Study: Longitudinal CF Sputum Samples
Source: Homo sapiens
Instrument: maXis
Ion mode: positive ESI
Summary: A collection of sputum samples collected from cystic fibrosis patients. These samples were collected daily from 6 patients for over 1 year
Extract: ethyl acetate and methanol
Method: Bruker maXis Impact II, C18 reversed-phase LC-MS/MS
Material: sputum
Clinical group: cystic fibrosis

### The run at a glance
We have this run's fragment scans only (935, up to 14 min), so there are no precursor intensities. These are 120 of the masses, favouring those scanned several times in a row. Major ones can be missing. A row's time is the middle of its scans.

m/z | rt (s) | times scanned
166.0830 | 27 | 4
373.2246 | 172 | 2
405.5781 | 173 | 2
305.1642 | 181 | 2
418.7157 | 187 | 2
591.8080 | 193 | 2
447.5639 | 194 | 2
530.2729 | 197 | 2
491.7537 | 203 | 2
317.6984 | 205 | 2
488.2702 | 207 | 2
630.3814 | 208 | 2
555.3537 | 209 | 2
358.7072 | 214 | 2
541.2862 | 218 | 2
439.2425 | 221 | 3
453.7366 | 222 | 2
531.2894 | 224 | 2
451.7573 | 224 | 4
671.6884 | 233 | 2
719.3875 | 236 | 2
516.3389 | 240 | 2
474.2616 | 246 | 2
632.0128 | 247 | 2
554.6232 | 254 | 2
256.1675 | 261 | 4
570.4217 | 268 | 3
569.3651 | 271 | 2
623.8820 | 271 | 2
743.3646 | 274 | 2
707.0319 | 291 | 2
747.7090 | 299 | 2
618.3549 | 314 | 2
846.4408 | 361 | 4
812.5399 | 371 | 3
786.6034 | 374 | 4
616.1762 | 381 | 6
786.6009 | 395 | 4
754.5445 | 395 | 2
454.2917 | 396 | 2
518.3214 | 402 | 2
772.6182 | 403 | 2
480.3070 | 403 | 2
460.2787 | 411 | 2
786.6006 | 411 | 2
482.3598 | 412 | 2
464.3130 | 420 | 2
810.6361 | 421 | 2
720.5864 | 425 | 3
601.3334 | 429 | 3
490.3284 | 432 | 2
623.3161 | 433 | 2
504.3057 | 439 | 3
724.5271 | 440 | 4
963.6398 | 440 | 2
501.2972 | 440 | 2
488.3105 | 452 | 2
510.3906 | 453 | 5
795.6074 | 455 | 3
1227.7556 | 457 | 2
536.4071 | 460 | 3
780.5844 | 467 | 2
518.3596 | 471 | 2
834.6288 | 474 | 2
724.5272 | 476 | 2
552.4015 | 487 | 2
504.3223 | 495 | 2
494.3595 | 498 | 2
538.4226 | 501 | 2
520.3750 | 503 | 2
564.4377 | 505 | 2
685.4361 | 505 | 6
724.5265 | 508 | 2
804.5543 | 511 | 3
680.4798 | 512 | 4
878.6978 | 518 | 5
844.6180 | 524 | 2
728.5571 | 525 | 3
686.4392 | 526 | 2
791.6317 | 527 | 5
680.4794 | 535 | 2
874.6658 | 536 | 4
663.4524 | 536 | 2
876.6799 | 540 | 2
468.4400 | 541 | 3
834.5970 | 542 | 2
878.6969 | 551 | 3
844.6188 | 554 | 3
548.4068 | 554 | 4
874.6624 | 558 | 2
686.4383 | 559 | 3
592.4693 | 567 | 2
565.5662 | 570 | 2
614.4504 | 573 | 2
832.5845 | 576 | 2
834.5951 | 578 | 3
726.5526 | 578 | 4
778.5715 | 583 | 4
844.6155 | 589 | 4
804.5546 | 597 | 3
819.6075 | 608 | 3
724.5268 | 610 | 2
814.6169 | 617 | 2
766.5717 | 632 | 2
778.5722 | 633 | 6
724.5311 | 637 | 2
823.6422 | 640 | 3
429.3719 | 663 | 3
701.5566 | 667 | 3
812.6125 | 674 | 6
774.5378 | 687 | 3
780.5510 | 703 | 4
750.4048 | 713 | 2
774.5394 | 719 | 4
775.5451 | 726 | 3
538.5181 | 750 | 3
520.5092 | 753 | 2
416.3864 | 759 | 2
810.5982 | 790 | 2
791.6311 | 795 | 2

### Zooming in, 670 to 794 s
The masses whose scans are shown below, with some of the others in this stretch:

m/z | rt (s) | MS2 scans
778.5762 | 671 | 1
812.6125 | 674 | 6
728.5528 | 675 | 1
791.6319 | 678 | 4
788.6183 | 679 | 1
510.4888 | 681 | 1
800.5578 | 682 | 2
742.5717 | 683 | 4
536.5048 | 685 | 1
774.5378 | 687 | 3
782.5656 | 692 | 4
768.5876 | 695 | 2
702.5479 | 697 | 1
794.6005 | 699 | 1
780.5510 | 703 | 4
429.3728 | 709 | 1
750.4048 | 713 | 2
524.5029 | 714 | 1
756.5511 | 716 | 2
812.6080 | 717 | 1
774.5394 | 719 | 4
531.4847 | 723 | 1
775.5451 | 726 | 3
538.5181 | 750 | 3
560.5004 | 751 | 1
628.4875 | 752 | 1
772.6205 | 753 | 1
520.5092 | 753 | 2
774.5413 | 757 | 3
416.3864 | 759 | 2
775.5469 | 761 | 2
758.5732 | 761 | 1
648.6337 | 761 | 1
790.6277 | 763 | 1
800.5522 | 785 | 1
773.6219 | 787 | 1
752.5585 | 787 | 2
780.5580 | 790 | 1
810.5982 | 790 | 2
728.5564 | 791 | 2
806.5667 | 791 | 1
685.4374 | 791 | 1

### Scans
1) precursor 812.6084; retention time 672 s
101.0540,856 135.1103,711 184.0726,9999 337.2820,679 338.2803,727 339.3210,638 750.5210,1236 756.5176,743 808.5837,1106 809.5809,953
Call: A weak lead: PC 38:4, C46H84NO8P, [M+H]+. The selected precursor is its M+2 isotope peak.

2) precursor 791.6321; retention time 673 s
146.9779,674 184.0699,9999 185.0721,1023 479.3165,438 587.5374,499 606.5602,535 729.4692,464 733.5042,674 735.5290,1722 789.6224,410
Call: Best ion formula, uncertain: C44H89NO8P+. The selected precursor is its M+1 isotope peak.

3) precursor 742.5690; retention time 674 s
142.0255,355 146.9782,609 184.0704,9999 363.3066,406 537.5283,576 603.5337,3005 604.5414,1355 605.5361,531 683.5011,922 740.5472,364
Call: The ion is C40H82NNaO7P+. Class: Glycerophospholipids. Another ion of the same compound would help confirm this.
Assigned peaks: 604.5414: C35H75NO4P+; 603.5337: C39H71O4+

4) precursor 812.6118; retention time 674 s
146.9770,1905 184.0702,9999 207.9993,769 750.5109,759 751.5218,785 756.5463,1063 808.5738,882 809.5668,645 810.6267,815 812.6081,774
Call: Best ion formula, uncertain: C44H88NNaO8P+.
Assigned peaks: 812.6081: C44H88NNaO8P+ (precursor); 756.5463: C40H80NNaO8P+

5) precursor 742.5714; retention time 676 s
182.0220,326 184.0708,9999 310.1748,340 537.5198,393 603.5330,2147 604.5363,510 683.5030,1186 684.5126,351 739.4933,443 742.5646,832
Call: Best ion formula, uncertain: C42H81NO7P+. A better scan would help confirm this.

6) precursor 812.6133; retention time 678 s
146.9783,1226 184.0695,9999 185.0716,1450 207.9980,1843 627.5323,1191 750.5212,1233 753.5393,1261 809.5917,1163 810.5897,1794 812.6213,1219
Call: Best ion formula, uncertain: C46H87NO8P+.

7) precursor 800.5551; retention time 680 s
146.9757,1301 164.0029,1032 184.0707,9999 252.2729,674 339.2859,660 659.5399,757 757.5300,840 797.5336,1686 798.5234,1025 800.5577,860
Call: Best ion formula, uncertain: C45H80NNaO7P+. Class: Glycerophospholipids. Another ion of the same compound would help confirm this.
Assigned peaks: 800.5577: C45H80NNaO7P+ (precursor); 339.2859: C19H40NaO3+

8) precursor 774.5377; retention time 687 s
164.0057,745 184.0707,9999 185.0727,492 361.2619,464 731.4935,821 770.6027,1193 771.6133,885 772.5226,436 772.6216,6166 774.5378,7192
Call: The ion is C45H77NO7P+. A better scan would help confirm this.

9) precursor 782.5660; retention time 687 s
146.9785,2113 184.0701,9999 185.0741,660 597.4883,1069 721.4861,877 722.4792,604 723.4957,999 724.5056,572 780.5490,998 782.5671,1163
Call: The ion is C42H82NNaO8P+. Class: Glycerophospholipids. A better scan would help confirm this.
Assigned peaks: 782.5671: C42H82NNaO8P+ (precursor); 597.4883: C39H65O4+

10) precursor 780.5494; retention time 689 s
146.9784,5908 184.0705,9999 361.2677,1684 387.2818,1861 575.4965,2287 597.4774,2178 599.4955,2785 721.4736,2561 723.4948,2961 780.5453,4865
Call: Best ion formula, uncertain: C44H79NO8P+.

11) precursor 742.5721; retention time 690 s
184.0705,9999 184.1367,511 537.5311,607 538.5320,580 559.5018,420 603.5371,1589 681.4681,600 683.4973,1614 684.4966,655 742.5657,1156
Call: The ion is C42H81NO7P+. A better scan would help confirm this.

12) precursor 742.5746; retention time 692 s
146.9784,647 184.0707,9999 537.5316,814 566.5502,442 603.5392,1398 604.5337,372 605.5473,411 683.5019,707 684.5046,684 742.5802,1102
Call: Best ion formula, uncertain: C42H81NO7P+. A better scan would help confirm this.

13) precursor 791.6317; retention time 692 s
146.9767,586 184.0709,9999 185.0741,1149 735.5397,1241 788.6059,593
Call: Best ion formula, uncertain: C44H89NO8P+. The selected precursor is its M+1 isotope peak.

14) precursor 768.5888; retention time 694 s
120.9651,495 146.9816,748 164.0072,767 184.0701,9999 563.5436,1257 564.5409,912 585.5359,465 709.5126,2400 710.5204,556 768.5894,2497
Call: The ion is C44H83NO7P+. A better scan would help confirm this.

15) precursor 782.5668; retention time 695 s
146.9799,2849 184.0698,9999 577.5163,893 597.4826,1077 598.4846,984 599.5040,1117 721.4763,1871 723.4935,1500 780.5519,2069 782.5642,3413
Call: Best ion formula, uncertain: C42H82NNaO8P+. Class: Glycerophospholipids.
Assigned peaks: 782.5642: C42H82NNaO8P+ (precursor); 723.4935: C39H73NaO8P+; 599.5040: C39H67O4+

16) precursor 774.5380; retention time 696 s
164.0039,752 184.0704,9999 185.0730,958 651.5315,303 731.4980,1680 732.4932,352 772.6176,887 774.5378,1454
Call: Best ion formula, uncertain: C45H77NO7P+. A better scan would help confirm this.

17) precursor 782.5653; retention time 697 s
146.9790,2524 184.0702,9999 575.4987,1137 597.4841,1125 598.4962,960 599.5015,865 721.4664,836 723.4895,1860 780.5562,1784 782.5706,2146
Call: Best ion formula, uncertain: C44H81NO8P+. A better scan would help confirm this.

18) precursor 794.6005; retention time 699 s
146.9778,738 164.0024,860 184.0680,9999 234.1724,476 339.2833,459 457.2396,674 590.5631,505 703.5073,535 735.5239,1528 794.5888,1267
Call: Best ion formula, uncertain: C46H85NO7P+. A better scan would help confirm this. Some main peaks are unassigned, so the spectrum may be mixed.

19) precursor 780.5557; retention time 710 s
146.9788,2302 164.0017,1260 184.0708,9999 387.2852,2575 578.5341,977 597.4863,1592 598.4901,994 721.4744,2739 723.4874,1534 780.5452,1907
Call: The ion is C44H79NO8P+. A better scan would help confirm this.

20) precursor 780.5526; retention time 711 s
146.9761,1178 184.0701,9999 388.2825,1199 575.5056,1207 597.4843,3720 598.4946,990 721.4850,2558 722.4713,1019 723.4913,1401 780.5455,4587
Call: The ion is C44H79NO8P+.

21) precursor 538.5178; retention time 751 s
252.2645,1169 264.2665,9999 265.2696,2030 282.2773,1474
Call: Lipid: Cer 18:1;O2/16:0 (C34H67NO3, [M+H]+). Double-bond positions are not determined.
Assigned peaks: 282.2773: C18H36NO+

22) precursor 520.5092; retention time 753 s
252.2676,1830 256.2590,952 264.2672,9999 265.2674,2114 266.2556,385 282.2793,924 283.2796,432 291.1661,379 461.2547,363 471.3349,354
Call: Comes out with scan 21, and together they fit one molecule, C34H67NO3, as [M+H]+ there and [M+H-H2O]+ here. Cer 18:1;O2/16:0, C34H67NO3, [M+H-H2O]+; ceramide by its class-specific fragments.
Assigned peaks: 282.2793: C18H36NO+; 264.2672: C18H34N+; 252.2676: C17H34N+

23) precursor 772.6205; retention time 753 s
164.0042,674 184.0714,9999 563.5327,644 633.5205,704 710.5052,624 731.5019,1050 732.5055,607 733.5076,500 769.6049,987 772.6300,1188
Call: ether phosphatidylcholine; PC O-36:2; C44H86NO7P; [M+H]+. Sum composition; the individual chains are not resolved.
Assigned peaks: 633.5205: C36H74O6P+

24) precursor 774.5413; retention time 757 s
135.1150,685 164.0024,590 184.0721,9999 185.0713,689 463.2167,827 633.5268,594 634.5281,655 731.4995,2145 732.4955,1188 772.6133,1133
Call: Best ion formula, uncertain: C45H77NO7P+. Class: Glycerophospholipids.
Assigned peaks: 732.4955: C42H71NO7P+; 731.4995: C43H72O7P+

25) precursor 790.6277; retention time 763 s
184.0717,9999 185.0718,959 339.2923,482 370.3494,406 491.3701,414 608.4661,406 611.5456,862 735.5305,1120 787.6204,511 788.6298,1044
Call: [M+H]+ of PC 36:0, C44H88NO8P (rule-based lipid annotation). Sum composition; the individual chains are not resolved.
Assigned peaks: 608.4661: C32H67NO7P+

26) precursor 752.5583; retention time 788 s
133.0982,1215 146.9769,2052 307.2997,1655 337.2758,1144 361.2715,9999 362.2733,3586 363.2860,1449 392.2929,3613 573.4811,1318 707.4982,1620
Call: The ion is C43H79NO7P+. Class: Glycerophospholipids.
Assigned peaks: 707.4982: C41H72O7P+; 361.2715: C23H37O3+; 337.2758: C24H35N+•; 307.2997: C21H39O+

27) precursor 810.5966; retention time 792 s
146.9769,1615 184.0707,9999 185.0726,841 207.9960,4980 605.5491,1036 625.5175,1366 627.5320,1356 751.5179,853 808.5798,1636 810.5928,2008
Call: The ion is C44H86NNaO8P+. Class: Glycerophospholipids.
Assigned peaks: 810.5928: C44H86NNaO8P+ (precursor); 605.5491: C39H73O4+

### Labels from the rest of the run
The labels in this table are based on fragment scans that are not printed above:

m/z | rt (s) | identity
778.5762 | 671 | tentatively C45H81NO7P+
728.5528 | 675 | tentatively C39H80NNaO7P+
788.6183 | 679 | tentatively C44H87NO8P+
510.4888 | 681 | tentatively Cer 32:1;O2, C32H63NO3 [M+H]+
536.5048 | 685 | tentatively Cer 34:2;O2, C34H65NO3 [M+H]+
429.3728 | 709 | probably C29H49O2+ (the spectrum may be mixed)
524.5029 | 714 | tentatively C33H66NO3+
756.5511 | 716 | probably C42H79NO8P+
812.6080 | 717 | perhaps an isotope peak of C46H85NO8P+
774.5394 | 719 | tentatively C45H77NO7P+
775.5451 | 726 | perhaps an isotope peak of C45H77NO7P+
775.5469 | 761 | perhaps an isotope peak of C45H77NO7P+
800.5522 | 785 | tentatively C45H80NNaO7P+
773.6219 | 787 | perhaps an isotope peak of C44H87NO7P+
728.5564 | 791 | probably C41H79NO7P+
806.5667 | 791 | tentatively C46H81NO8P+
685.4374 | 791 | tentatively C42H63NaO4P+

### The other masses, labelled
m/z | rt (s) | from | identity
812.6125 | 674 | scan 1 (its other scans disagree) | perhaps an isotope peak of C46H85NO8P+
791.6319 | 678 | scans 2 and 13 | perhaps an isotope peak of C44H89NO8P+
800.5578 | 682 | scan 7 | tentatively C45H80NNaO7P+
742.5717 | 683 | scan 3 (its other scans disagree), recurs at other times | probably C40H82NNaO7P+ (perhaps background, or a peak's tail)
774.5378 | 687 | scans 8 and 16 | probably C45H77NO7P+
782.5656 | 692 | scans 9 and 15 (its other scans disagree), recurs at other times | probably C42H82NNaO8P+ (perhaps background, or a peak's tail)
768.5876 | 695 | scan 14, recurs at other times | probably C44H83NO7P+ (perhaps background, or a peak's tail)
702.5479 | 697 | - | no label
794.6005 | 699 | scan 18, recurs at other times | tentatively C46H85NO7P+ (the spectrum may be mixed) (perhaps background, or a peak's tail)
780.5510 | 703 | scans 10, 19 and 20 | tentatively C44H79NO8P+
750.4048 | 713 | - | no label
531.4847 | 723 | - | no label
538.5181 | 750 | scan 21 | Cer 18:1;O2/16:0, C34H67NO3 [M+H]+
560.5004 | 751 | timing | probably [M+Na]+ of the molecule that gives 538.5181 (Cer 18:1;O2/16:0)
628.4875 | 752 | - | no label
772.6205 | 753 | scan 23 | PC O-36:2, C44H86NO7P [M+H]+
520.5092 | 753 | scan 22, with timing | probably [M+H-H2O]+ of the molecule that gives 538.5181 (Cer 18:1;O2/16:0)
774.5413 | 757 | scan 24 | tentatively C45H77NO7P+
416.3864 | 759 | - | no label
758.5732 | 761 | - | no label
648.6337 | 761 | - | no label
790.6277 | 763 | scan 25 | PC 36:0, C44H88NO8P [M+H]+
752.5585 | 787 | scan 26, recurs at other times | C43H79NO7P+ (perhaps background, or a peak's tail)
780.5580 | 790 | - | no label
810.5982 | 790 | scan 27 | C44H86NNaO8P+

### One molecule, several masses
- At 750 s, 3 masses probably come from one molecule, Cer 18:1;O2/16:0 (C34H67NO3): 538.5181 [M+H]+, 560.5004 [M+Na]+ and 520.5092 [M+H-H2O]+.